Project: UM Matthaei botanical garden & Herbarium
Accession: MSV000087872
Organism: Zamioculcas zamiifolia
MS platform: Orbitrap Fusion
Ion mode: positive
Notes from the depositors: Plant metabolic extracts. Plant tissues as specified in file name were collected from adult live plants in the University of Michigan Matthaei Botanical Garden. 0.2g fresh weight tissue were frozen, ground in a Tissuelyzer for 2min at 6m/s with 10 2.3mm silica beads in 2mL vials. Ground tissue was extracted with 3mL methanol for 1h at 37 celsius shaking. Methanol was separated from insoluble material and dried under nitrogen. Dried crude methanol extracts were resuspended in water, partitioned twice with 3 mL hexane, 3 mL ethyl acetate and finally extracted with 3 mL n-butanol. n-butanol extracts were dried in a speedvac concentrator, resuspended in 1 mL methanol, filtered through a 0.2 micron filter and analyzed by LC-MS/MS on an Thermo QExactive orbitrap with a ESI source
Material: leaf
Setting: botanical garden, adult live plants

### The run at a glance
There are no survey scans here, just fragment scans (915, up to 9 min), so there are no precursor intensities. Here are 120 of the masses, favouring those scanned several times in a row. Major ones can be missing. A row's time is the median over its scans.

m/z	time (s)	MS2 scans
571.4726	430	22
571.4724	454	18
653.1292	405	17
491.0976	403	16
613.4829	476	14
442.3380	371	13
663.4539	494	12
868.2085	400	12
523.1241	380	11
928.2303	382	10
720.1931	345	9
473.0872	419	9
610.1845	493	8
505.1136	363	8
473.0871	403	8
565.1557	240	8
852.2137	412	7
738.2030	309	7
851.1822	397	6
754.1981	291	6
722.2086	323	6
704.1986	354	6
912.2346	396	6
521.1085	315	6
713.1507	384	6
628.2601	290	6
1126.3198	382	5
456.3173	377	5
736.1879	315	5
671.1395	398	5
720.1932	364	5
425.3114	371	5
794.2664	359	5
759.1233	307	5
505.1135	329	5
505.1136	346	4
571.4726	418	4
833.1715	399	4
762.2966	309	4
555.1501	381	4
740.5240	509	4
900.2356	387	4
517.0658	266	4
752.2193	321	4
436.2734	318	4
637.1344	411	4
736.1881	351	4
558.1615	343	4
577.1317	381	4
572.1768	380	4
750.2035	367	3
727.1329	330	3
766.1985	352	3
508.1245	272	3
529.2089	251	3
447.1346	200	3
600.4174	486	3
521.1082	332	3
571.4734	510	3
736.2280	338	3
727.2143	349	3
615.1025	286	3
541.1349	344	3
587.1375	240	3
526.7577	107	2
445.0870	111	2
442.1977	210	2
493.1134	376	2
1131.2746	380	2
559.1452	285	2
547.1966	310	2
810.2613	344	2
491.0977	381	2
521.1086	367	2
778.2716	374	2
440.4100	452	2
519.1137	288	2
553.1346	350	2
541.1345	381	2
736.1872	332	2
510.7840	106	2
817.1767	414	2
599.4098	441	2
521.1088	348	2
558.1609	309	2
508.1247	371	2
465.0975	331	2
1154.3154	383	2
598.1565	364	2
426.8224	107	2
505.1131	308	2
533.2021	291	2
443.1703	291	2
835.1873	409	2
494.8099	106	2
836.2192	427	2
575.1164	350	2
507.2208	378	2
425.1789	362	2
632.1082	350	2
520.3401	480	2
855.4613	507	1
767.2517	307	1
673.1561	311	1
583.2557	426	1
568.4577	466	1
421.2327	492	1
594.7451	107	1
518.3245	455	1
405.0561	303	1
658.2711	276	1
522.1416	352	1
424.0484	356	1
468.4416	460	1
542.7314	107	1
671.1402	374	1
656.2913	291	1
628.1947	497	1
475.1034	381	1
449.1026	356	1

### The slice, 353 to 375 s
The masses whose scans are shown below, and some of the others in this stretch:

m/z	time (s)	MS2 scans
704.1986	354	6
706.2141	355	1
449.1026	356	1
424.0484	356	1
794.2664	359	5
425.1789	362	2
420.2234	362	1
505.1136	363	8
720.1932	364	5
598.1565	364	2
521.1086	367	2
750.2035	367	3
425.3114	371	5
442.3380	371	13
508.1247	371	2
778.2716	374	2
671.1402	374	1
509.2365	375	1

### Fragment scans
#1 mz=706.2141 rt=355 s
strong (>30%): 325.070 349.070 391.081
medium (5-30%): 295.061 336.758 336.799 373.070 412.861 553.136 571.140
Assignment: Tentative formulas, best first: C36H36NO14+, score 0.54. Under C36H36NO14+: assigned ions: 571.140 C35H23O8+, 553.136 C28H25O12+, 391.081 C22H15O7+, 373.070 C22H13O6+, 349.070 C20H13O6+, 325.070 C18H13O6+, 295.061 C17H11O5+.

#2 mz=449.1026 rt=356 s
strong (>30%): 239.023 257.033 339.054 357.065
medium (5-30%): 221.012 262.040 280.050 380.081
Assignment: Tentative formulas, best first: C20H21N2O8S+, score 0.12.

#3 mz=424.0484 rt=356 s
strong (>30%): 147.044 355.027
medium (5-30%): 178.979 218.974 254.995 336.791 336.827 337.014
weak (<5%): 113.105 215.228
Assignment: Tentative formulas, best first: C21H14NO7S+, score 0.71; C13H20N3O7P2S+, score 0.10. Under C21H14NO7S+: assigned ions: 355.027 C18H11O6S+, 254.995 C10H7O6S+, 147.044 C9H7O2+.

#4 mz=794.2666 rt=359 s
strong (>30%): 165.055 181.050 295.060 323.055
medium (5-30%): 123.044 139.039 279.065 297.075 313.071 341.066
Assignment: Small ions: 139.039 C7H7O3+, 123.044 C7H7O2+.

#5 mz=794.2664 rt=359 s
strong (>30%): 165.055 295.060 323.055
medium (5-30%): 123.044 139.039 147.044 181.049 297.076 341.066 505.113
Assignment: Small ions: 139.039 C7H7O3+, 123.044 C7H7O2+.

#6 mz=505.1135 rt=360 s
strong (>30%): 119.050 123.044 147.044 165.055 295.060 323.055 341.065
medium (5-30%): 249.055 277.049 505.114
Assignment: Composition C27H21O10+; not identified further. May be an in-source fragment. (p = 0.98).
Fragment ions: 119.050 = C8H7O+; 123.044 = C7H7O2+; 147.044 = C9H7O2+; 165.055 = C9H9O3+; 249.055 = C16H9O3+; 277.049 = C17H9O4+; 295.060 = C17H11O5+; 323.055 = C18H11O6+ (C9H10O4 lost); 341.065 = C18H13O7+ (C9H8O3 lost); 505.114 = C27H21O10+ (precursor)

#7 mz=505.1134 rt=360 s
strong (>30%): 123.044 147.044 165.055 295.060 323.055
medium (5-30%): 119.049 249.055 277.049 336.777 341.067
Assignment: Composition C27H21O10+; not identified further. May be an in-source fragment. (p = 0.98).
Fragment ions: 119.049 = C8H7O+; 123.044 = C7H7O2+; 147.044 = C9H7O2+; 165.055 = C9H9O3+; 249.055 = C16H9O3+; 277.049 = C17H9O4+; 295.060 = C17H11O5+; 323.055 = C18H11O6+ (C9H10O4 lost); 341.067 = C18H13O7+ (C9H8O3 lost)

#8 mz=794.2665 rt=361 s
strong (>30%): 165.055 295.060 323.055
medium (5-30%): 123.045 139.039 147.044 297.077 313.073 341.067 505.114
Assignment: Small ions: 139.039 C7H7O3+, 123.045 C7H7O2+.

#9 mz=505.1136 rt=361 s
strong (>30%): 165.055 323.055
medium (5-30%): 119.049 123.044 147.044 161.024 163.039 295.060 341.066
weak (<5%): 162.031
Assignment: Composition C27H21O10+; not identified further. May be an in-source fragment. (p = 0.98).
Fragment ions: 119.049 = C8H7O+; 123.044 = C7H7O2+; 147.044 = C9H7O2+; 161.024 = C9H5O3+; 163.039 = C9H7O3+; 165.055 = C9H9O3+; 295.060 = C17H11O5+; 323.055 = C18H11O6+ (C9H10O4 lost); 341.066 = C18H13O7+ (C9H8O3 lost)

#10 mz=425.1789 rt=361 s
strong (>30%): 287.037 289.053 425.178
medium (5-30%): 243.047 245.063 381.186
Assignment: Ion C19H30NaO9+, likely [M+Na]+ of C19H30O9; structure open. (p = 0.97).
Structure candidates for C19H30O9 [M+Na]+, most likely first: C=CC(C)(CCC=C(C)C)OC1OC(COC(=O)CC(=O)O)C(O)C(O)C1O (49%); CC(C)=CCCC(C)=CCOC1OC(COC(=O)CC(=O)O)C(O)C(O)C1O (18%); something else (33%)
Fragment ions: 243.047 = C8H12NaO7+ (C11H18O2 lost); 245.063 = C8H14NaO7+ (C11H16O2 lost); 287.037 = C9H12NaO9+ (C10H18 lost); 289.053 = C9H14NaO9+ (C10H16 lost); 425.178 = C19H30NaO9+ (precursor)

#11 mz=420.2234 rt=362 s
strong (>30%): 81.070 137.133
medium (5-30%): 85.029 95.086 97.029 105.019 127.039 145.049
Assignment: Elutes with scan 10, and together they fit one molecule, C19H30O9, as [M+Na]+ there and [M+NH4]+ here. So this ion is probably C19H34NO9+.
Structure candidates for C19H30O9 [M+NH4]+, most likely first: C=CC(C)(CCC=C(C)C)OC1OC(COC(=O)CC(=O)O)C(O)C(O)C1O (44%); CC(C)=CCCC(C)=CCOC1OC(COC(=O)CC(=O)O)C(O)C(O)C1O (33%); something else (23%)
Fragment ions: 81.070 = C6H9+; 85.029 = C4H5O2+; 95.086 = C7H11+; 97.029 = C5H5O2+; 105.019 = C3H5O4+; 127.039 = C6H7O3+; 137.133 = C10H17+; 145.049 = C6H9O4+

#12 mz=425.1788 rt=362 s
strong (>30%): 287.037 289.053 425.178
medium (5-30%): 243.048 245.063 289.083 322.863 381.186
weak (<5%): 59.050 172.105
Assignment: Ion C19H30NaO9+, likely [M+Na]+ of C19H30O9; structure open. (p = 0.97).
Structure candidates for C19H30O9 [M+Na]+, most likely first: C=CC(C)(CCC=C(C)C)OC1OC(COC(=O)CC(=O)O)C(O)C(O)C1O (49%); CC(C)=CCCC(C)=CCOC1OC(COC(=O)CC(=O)O)C(O)C(O)C1O (18%); something else (33%)
Fragment ions: 59.050 = C3H7O+; 243.048 = C8H12NaO7+ (C11H18O2 lost); 245.063 = C8H14NaO7+ (C11H16O2 lost); 287.037 = C9H12NaO9+ (C10H18 lost); 289.053 = C9H14NaO9+ (C10H16 lost); 425.178 = C19H30NaO9+ (precursor)

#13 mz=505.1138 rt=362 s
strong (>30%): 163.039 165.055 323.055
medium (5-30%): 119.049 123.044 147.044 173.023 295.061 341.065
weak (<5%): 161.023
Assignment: Composition C27H21O10+; not identified further. May be an in-source fragment. (p = 0.98).
Fragment ions: 119.049 = C8H7O+; 123.044 = C7H7O2+; 147.044 = C9H7O2+; 161.023 = C9H5O3+; 163.039 = C9H7O3+; 165.055 = C9H9O3+; 295.061 = C17H11O5+; 323.055 = C18H11O6+ (C9H10O4 lost); 341.065 = C18H13O7+ (C9H8O3 lost)

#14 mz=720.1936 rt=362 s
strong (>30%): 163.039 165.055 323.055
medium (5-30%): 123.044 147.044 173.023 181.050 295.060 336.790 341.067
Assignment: Ion C36H34NO15+, likely [M+NH4]+ of C36H30O15; structure open. (p = 0.98). Class: 2-arylbenzofuran flavonoids.
Structure candidates for C36H30O15 [M+NH4]+, most likely first: O=C(C=Cc1ccc(O)c2c1C(C(=O)OC(Cc1ccc(O)cc1)C(=O)O)C(c1ccc(O)c(O)c1)O2)OC(Cc1ccc(O)c(O)c1)C(=O)O (45%); O=C(C=Cc1ccc(O)c2c1C(C(=O)OC(Cc1ccc(O)c(O)c1)C(=O)O)C(c1ccc(O)c(O)c1)O2)OC(Cc1ccc(O)cc1)C(=O)O (in silico) (5%); something else (50%)
Fragment ions: 123.044 = C7H7O2+; 147.044 = C9H7O2+; 163.039 = C9H7O3+; 165.055 = C9H9O3+; 181.050 = C9H9O4+; 295.060 = C17H11O5+; 323.055 = C18H11O6+; 341.067 = C18H13O7+

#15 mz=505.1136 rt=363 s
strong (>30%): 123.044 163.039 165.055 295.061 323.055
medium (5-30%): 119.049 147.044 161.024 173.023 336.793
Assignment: Composition C27H21O10+; not identified further. May be an in-source fragment. (p = 0.98).
Fragment ions: 119.049 = C8H7O+; 123.044 = C7H7O2+; 147.044 = C9H7O2+; 161.024 = C9H5O3+; 163.039 = C9H7O3+; 165.055 = C9H9O3+; 295.061 = C17H11O5+; 323.055 = C18H11O6+ (C9H10O4 lost)

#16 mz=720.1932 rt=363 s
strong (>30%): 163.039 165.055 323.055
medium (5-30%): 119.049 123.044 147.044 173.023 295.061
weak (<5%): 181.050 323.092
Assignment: Ion C36H34NO15+, likely [M+NH4]+ of C36H30O15; structure open. (p = 0.98). Class: 2-arylbenzofuran flavonoids.
Structure candidates for C36H30O15 [M+NH4]+, most likely first: O=C(C=Cc1ccc(O)c2c1C(C(=O)OC(Cc1ccc(O)cc1)C(=O)O)C(c1ccc(O)c(O)c1)O2)OC(Cc1ccc(O)c(O)c1)C(=O)O (45%); O=C(C=Cc1ccc(O)c2c1C(C(=O)OC(Cc1ccc(O)c(O)c1)C(=O)O)C(c1ccc(O)c(O)c1)O2)OC(Cc1ccc(O)cc1)C(=O)O (in silico) (5%); something else (50%)
Fragment ions: 119.049 = C8H7O+; 123.044 = C7H7O2+; 147.044 = C9H7O2+; 163.039 = C9H7O3+; 165.055 = C9H9O3+; 181.050 = C9H9O4+; 295.061 = C17H11O5+; 323.055 = C18H11O6+; 323.092 = C19H15O5+

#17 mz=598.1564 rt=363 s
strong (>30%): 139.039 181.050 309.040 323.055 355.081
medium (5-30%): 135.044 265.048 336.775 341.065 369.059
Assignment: Tentative formulas, best first: C29H28NO13+, score 0.61. Under C29H28NO13+: assigned product ions: 369.059 C19H13O8+, 355.081 C19H15O7+, 341.065 C18H13O7+, 323.055 C18H11O6+, 309.040 C17H9O6+, 181.050 C9H9O4+, 139.039 C7H7O3+, 135.044 C8H7O2+.

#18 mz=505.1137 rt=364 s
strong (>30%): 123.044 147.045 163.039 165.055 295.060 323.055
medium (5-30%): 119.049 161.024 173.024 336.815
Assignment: Composition C27H21O10+; not identified further. May be an in-source fragment. (p = 0.98).
Fragment ions: 119.049 = C8H7O+; 123.044 = C7H7O2+; 147.045 = C9H7O2+; 161.024 = C9H5O3+; 163.039 = C9H7O3+; 165.055 = C9H9O3+; 295.060 = C17H11O5+; 323.055 = C18H11O6+ (C9H10O4 lost)

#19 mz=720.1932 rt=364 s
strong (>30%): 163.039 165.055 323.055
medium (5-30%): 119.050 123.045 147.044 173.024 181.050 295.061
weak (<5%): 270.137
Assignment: Ion C36H34NO15+, likely [M+NH4]+ of C36H30O15; structure open. (p = 0.98). Class: 2-arylbenzofuran flavonoids.
Structure candidates for C36H30O15 [M+NH4]+, most likely first: O=C(C=Cc1ccc(O)c2c1C(C(=O)OC(Cc1ccc(O)cc1)C(=O)O)C(c1ccc(O)c(O)c1)O2)OC(Cc1ccc(O)c(O)c1)C(=O)O (45%); O=C(C=Cc1ccc(O)c2c1C(C(=O)OC(Cc1ccc(O)c(O)c1)C(=O)O)C(c1ccc(O)c(O)c1)O2)OC(Cc1ccc(O)cc1)C(=O)O (in silico) (5%); something else (50%)
Fragment ions: 119.050 = C8H7O+; 123.045 = C7H7O2+; 147.044 = C9H7O2+; 163.039 = C9H7O3+; 165.055 = C9H9O3+; 181.050 = C9H9O4+; 295.061 = C17H11O5+; 323.055 = C18H11O6+

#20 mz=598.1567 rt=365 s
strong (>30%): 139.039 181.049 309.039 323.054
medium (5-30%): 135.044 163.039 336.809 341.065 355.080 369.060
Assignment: Tentative formulas, best first: C29H28NO13+, score 0.52. Under C29H28NO13+: fragment formulas: 369.060 C19H13O8+, 355.080 C19H15O7+, 341.065 C18H13O7+, 323.054 C18H11O6+, 309.039 C17H9O6+, 181.049 C9H9O4+, 163.039 C9H7O3+, 139.039 C7H7O3+, 135.044 C8H7O2+.

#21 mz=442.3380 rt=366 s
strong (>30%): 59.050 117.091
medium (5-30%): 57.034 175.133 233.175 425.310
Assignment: Likely PPG (7), CC(O)COC(C)COC(C)COC(C)COC(C)COC(C)COC(C)CO (C21H44O8, [M+NH4]+). (p = 0.86).
Structure candidates for C21H44O8 [M+NH4]+, most likely first: PPG (7), CC(O)COC(C)COC(C)COC(C)COC(C)COC(C)COC(C)CO (86%); CC(O)COCC(C)OCC(C)OCC(C)OCC(C)OCC(C)OCC(C)O (3%); something else (11%)
Fragment ions: 57.034 = C3H5O+; 59.050 = C3H7O+; 117.091 = C6H13O2+; 175.133 = C9H19O3+; 233.175 = C12H25O4+; 425.310 = C21H45O8+ (NH3 lost)

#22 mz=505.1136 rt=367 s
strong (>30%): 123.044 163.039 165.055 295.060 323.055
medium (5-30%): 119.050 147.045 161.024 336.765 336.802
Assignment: Composition C27H21O10+; not identified further. May be an in-source fragment. (p = 0.98).
Fragment ions: 119.050 = C8H7O+; 123.044 = C7H7O2+; 147.045 = C9H7O2+; 161.024 = C9H5O3+; 163.039 = C9H7O3+; 165.055 = C9H9O3+; 295.060 = C17H11O5+; 323.055 = C18H11O6+ (C9H10O4 lost)

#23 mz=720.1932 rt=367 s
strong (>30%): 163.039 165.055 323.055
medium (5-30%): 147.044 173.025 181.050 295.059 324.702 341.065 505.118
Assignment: Ion C36H34NO15+, likely [M+NH4]+ of C36H30O15; structure open. (p = 0.99). Class: 2-arylbenzofuran flavonoids.
Structure candidates for C36H30O15 [M+NH4]+, most likely first: O=C(C=Cc1ccc(O)c2c1C(C(=O)OC(Cc1ccc(O)cc1)C(=O)O)C(c1ccc(O)c(O)c1)O2)OC(Cc1ccc(O)c(O)c1)C(=O)O (45%); O=C(C=Cc1ccc(O)c2c1C(C(=O)OC(Cc1ccc(O)c(O)c1)C(=O)O)C(c1ccc(O)c(O)c1)O2)OC(Cc1ccc(O)cc1)C(=O)O (in silico) (5%); something else (50%)
Fragment ions: 147.044 = C9H7O2+; 163.039 = C9H7O3+; 165.055 = C9H9O3+; 181.050 = C9H9O4+; 295.059 = C17H11O5+; 323.055 = C18H11O6+; 341.065 = C18H13O7+; 505.118 = C20H25O15+

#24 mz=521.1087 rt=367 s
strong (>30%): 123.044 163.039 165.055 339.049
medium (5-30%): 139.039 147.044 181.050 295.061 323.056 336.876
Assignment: Ion formula probably C27H21O11+. (p = 0.51).
Fragment ions: 123.044 = C7H7O2+; 139.039 = C7H7O3+; 147.044 = C9H7O2+; 163.039 = C9H7O3+; 165.055 = C9H9O3+; 181.050 = C9H9O4+; 295.061 = C17H11O5+; 323.056 = C18H11O6+ (C9H10O5 lost); 339.049 = C18H11O7+ (C9H10O4 lost)

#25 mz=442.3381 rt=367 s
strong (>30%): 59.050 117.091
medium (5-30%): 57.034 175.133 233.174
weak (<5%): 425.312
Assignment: Likely PPG (7), CC(O)COC(C)COC(C)COC(C)COC(C)COC(C)COC(C)CO (C21H44O8, [M+NH4]+). (p = 0.86). Class: Organooxygen compounds.
Structure candidates for C21H44O8 [M+NH4]+, most likely first: PPG (7), CC(O)COC(C)COC(C)COC(C)COC(C)COC(C)COC(C)CO (86%); CC(O)COCC(C)OCC(C)OCC(C)OCC(C)OCC(C)OCC(C)O (3%); something else (11%)
Fragment ions: 57.034 = C3H5O+; 59.050 = C3H7O+; 117.091 = C6H13O2+; 175.133 = C9H19O3+; 233.174 = C12H25O4+; 425.312 = C21H45O8+ (NH3 lost)

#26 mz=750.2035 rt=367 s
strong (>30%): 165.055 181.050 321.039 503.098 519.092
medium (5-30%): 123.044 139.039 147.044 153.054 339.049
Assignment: Ion C37H36NO16+, likely [M+NH4]+ of C37H32O16; structure open. (p = 0.99).
Fragment ions: 123.044 = C7H7O2+; 139.039 = C7H7O3+; 147.044 = C9H7O2+; 153.054 = C8H9O3+; 165.055 = C9H9O3+; 181.050 = C9H9O4+; 339.049 = C18H11O7+; 503.098 = C27H19O10+; 519.092 = C27H19O11+

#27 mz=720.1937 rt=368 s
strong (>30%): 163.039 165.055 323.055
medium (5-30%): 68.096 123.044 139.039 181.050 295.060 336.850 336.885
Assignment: Ion C36H34NO15+, likely [M+NH4]+ of C36H30O15; structure open. (p = 0.97).
Structure candidates for C36H30O15 [M+NH4]+, most likely first: O=C(C=Cc1ccc(O)c2c1C(C(=O)OC(Cc1ccc(O)cc1)C(=O)O)C(c1ccc(O)c(O)c1)O2)OC(Cc1ccc(O)c(O)c1)C(=O)O (45%); O=C(C=Cc1ccc(O)c2c1C(C(=O)OC(Cc1ccc(O)c(O)c1)C(=O)O)C(c1ccc(O)c(O)c1)O2)OC(Cc1ccc(O)cc1)C(=O)O (in silico) (5%); something else (50%)
Fragment ions: 123.044 = C7H7O2+; 139.039 = C7H7O3+; 163.039 = C9H7O3+; 165.055 = C9H9O3+; 181.050 = C9H9O4+; 295.060 = C17H11O5+; 323.055 = C18H11O6+

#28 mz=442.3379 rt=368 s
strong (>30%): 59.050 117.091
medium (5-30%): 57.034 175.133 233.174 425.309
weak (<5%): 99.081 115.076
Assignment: Likely PPG (7), CC(O)COC(C)COC(C)COC(C)COC(C)COC(C)COC(C)CO (C21H44O8, [M+NH4]+). (p = 0.86). Class: Organooxygen compounds.
Structure candidates for C21H44O8 [M+NH4]+, most likely first: PPG (7), CC(O)COC(C)COC(C)COC(C)COC(C)COC(C)COC(C)CO (86%); CC(O)COCC(C)OCC(C)OCC(C)OCC(C)OCC(C)OCC(C)O (3%); something else (11%)
Fragment ions: 57.034 = C3H5O+; 59.050 = C3H7O+; 99.081 = C6H11O+; 115.076 = C6H11O2+; 117.091 = C6H13O2+; 175.133 = C9H19O3+; 233.174 = C12H25O4+; 425.309 = C21H45O8+ (NH3 lost)

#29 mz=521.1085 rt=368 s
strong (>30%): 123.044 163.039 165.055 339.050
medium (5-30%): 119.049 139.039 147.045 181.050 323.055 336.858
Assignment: Ion formula probably C27H21O11+. (p = 0.51).
Fragment ions: 119.049 = C8H7O+; 123.044 = C7H7O2+; 139.039 = C7H7O3+; 147.045 = C9H7O2+; 163.039 = C9H7O3+; 165.055 = C9H9O3+; 181.050 = C9H9O4+; 323.055 = C18H11O6+ (C9H10O5 lost); 339.050 = C18H11O7+ (C9H10O4 lost)

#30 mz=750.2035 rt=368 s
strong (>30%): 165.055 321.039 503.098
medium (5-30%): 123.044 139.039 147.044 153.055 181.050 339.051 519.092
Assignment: Ion C37H36NO16+, likely [M+NH4]+ of C37H32O16; structure open. (p = 0.99).
Fragment ions: 123.044 = C7H7O2+; 139.039 = C7H7O3+; 147.044 = C9H7O2+; 153.055 = C8H9O3+; 165.055 = C9H9O3+; 181.050 = C9H9O4+; 339.051 = C18H11O7+; 503.098 = C27H19O10+; 519.092 = C27H19O11+

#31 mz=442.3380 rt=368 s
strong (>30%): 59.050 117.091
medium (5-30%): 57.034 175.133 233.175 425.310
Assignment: Likely PPG (7), CC(O)COC(C)COC(C)COC(C)COC(C)COC(C)COC(C)CO (C21H44O8, [M+NH4]+). (p = 0.86). Class: Organooxygen compounds.
Structure candidates for C21H44O8 [M+NH4]+, most likely first: PPG (7), CC(O)COC(C)COC(C)COC(C)COC(C)COC(C)COC(C)CO (86%); CC(O)COCC(C)OCC(C)OCC(C)OCC(C)OCC(C)OCC(C)O (3%); something else (11%)
Fragment ions: 57.034 = C3H5O+; 59.050 = C3H7O+; 117.091 = C6H13O2+; 175.133 = C9H19O3+; 233.175 = C12H25O4+; 425.310 = C21H45O8+ (NH3 lost)

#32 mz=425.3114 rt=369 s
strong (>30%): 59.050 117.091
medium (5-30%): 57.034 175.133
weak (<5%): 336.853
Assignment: Appears at about the same time as scan 21, and the two masses fit one molecule, C21H44O8, as [M+NH4]+ there and [M+H]+ here. [M+H]+, C21H44O8, CC(O)COC(C)COC(C)COC(C)COC(C)COC(C)COC(C)CO, PPG (7) [level 2]. (Organic oxygen compounds / Organooxygen compounds).
Fragment ions: 57.034 = C3H5O+; 59.050 = C3H7O+; 117.091 = C6H13O2+; 175.133 = C9H19O3+

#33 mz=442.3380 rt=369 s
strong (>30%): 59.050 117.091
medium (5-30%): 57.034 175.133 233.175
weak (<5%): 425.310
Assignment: Likely PPG (7), CC(O)COC(C)COC(C)COC(C)COC(C)COC(C)COC(C)CO (C21H44O8, [M+NH4]+). (p = 0.86). Class: Organooxygen compounds.
Structure candidates for C21H44O8 [M+NH4]+, most likely first: PPG (7), CC(O)COC(C)COC(C)COC(C)COC(C)COC(C)COC(C)CO (86%); CC(O)COCC(C)OCC(C)OCC(C)OCC(C)OCC(C)OCC(C)O (3%); something else (11%)
Fragment ions: 57.034 = C3H5O+; 59.050 = C3H7O+; 117.091 = C6H13O2+; 175.133 = C9H19O3+; 233.175 = C12H25O4+; 425.310 = C21H45O8+ (NH3 lost)

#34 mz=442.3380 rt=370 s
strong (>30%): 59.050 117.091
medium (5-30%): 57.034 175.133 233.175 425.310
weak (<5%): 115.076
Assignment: Likely PPG (7), CC(O)COC(C)COC(C)COC(C)COC(C)COC(C)COC(C)CO (C21H44O8, [M+NH4]+). (p = 0.86). Class: Organooxygen compounds.
Structure candidates for C21H44O8 [M+NH4]+, most likely first: PPG (7), CC(O)COC(C)COC(C)COC(C)COC(C)COC(C)COC(C)CO (86%); CC(O)COCC(C)OCC(C)OCC(C)OCC(C)OCC(C)OCC(C)O (3%); something else (11%)
Fragment ions: 57.034 = C3H5O+; 59.050 = C3H7O+; 115.076 = C6H11O2+; 117.091 = C6H13O2+; 175.133 = C9H19O3+; 233.175 = C12H25O4+; 425.310 = C21H45O8+ (NH3 lost)

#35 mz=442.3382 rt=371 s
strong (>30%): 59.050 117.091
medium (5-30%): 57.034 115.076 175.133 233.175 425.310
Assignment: Likely PPG (7), CC(O)COC(C)COC(C)COC(C)COC(C)COC(C)COC(C)CO (C21H44O8, [M+NH4]+). (p = 0.86). Class: Organooxygen compounds.
Structure candidates for C21H44O8 [M+NH4]+, most likely first: PPG (7), CC(O)COC(C)COC(C)COC(C)COC(C)COC(C)COC(C)CO (86%); CC(O)COCC(C)OCC(C)OCC(C)OCC(C)OCC(C)OCC(C)O (3%); something else (11%)
Fragment ions: 57.034 = C3H5O+; 59.050 = C3H7O+; 115.076 = C6H11O2+; 117.091 = C6H13O2+; 175.133 = C9H19O3+; 233.175 = C12H25O4+; 425.310 = C21H45O8+ (NH3 lost)

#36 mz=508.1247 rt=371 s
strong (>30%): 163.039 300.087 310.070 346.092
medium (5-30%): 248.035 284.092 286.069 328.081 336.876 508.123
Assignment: Ion formula probably C21H27NNaO10S+. (p = 0.53).
Fragment ions: 163.039 = C9H7O3+; 310.070 = C15H13NNaO5+ (C6H14O5S lost); 328.081 = C15H15NNaO6+ (C6H12O4S lost); 508.123 = C21H27NNaO10S+ (precursor)

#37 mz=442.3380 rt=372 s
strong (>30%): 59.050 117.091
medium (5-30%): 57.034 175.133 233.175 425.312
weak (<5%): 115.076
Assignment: Likely PPG (7), CC(O)COC(C)COC(C)COC(C)COC(C)COC(C)COC(C)CO (C21H44O8, [M+NH4]+). (p = 0.86).
Structure candidates for C21H44O8 [M+NH4]+, most likely first: PPG (7), CC(O)COC(C)COC(C)COC(C)COC(C)COC(C)COC(C)CO (86%); CC(O)COCC(C)OCC(C)OCC(C)OCC(C)OCC(C)OCC(C)O (3%); something else (11%)
Fragment ions: 57.034 = C3H5O+; 59.050 = C3H7O+; 115.076 = C6H11O2+; 117.091 = C6H13O2+; 175.133 = C9H19O3+; 233.175 = C12H25O4+; 425.312 = C21H45O8+ (NH3 lost)

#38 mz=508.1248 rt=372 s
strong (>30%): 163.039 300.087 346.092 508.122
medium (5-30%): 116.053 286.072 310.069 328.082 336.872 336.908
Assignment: Ion formula probably C21H27NNaO10S+. (p = 0.53).
Fragment ions: 116.053 = C5H10NS+; 163.039 = C9H7O3+; 310.069 = C15H13NNaO5+ (C6H14O5S lost); 328.082 = C12H19NNaO6S+ (C9H8O4 lost); 508.122 = C21H27NNaO10S+ (precursor)

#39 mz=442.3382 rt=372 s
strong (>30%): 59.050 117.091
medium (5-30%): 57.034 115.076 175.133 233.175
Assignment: Likely PPG (7), CC(O)COC(C)COC(C)COC(C)COC(C)COC(C)COC(C)CO (C21H44O8, [M+NH4]+). (p = 0.86). Class: Organooxygen compounds.
Structure candidates for C21H44O8 [M+NH4]+, most likely first: PPG (7), CC(O)COC(C)COC(C)COC(C)COC(C)COC(C)COC(C)CO (86%); CC(O)COCC(C)OCC(C)OCC(C)OCC(C)OCC(C)OCC(C)O (3%); something else (11%)
Fragment ions: 57.034 = C3H5O+; 59.050 = C3H7O+; 115.076 = C6H11O2+; 117.091 = C6H13O2+; 175.133 = C9H19O3+; 233.175 = C12H25O4+

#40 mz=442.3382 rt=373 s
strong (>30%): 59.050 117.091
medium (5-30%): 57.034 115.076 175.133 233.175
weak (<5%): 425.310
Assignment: Likely PPG (7), CC(O)COC(C)COC(C)COC(C)COC(C)COC(C)COC(C)CO (C21H44O8, [M+NH4]+). (p = 0.86). Class: Organooxygen compounds.
Structure candidates for C21H44O8 [M+NH4]+, most likely first: PPG (7), CC(O)COC(C)COC(C)COC(C)COC(C)COC(C)COC(C)CO (86%); CC(O)COCC(C)OCC(C)OCC(C)OCC(C)OCC(C)OCC(C)O (3%); something else (11%)
Fragment ions: 57.034 = C3H5O+; 59.050 = C3H7O+; 115.076 = C6H11O2+; 117.091 = C6H13O2+; 175.133 = C9H19O3+; 233.175 = C12H25O4+; 425.310 = C21H45O8+ (NH3 lost)

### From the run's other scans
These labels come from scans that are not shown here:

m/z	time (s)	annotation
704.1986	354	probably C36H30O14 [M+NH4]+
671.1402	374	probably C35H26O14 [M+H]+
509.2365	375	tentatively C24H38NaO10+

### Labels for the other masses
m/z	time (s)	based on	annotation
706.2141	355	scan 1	unlabelled
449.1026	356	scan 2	unlabelled
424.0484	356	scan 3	unlabelled
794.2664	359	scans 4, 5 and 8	unlabelled
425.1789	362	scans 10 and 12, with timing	probably [M+Na]+ of the molecule that gives 420.2234 (C19H30O9)
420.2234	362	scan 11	probably C19H30O9 [M+NH4]+
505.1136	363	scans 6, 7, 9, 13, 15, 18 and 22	C27H21O10+
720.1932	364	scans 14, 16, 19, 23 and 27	probably C36H30O15 [M+NH4]+
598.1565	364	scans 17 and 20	unlabelled
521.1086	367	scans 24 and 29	tentatively C27H21O11+
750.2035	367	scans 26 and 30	probably C37H32O16 [M+NH4]+
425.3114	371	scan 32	putatively PPG (7), C21H44O8 [M+H]+, usually a lab contaminant
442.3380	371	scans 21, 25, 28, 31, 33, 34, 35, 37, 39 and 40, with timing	probably [M+NH4]+ of the molecule that gives 425.3114 (putatively PPG (7)), usually a lab contaminant
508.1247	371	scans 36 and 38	tentatively C21H27NNaO10S+
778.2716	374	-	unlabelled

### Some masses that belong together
- At 362 s, 2 masses probably come from one molecule, C19H30O9: 420.2234 [M+NH4]+ and 425.1789 [M+Na]+.
- At 371 s, 2 masses probably come from one molecule, putatively PPG (7) (C21H44O8), usually a lab contaminant: 425.3114 [M+H]+ and 442.3380 [M+NH4]+.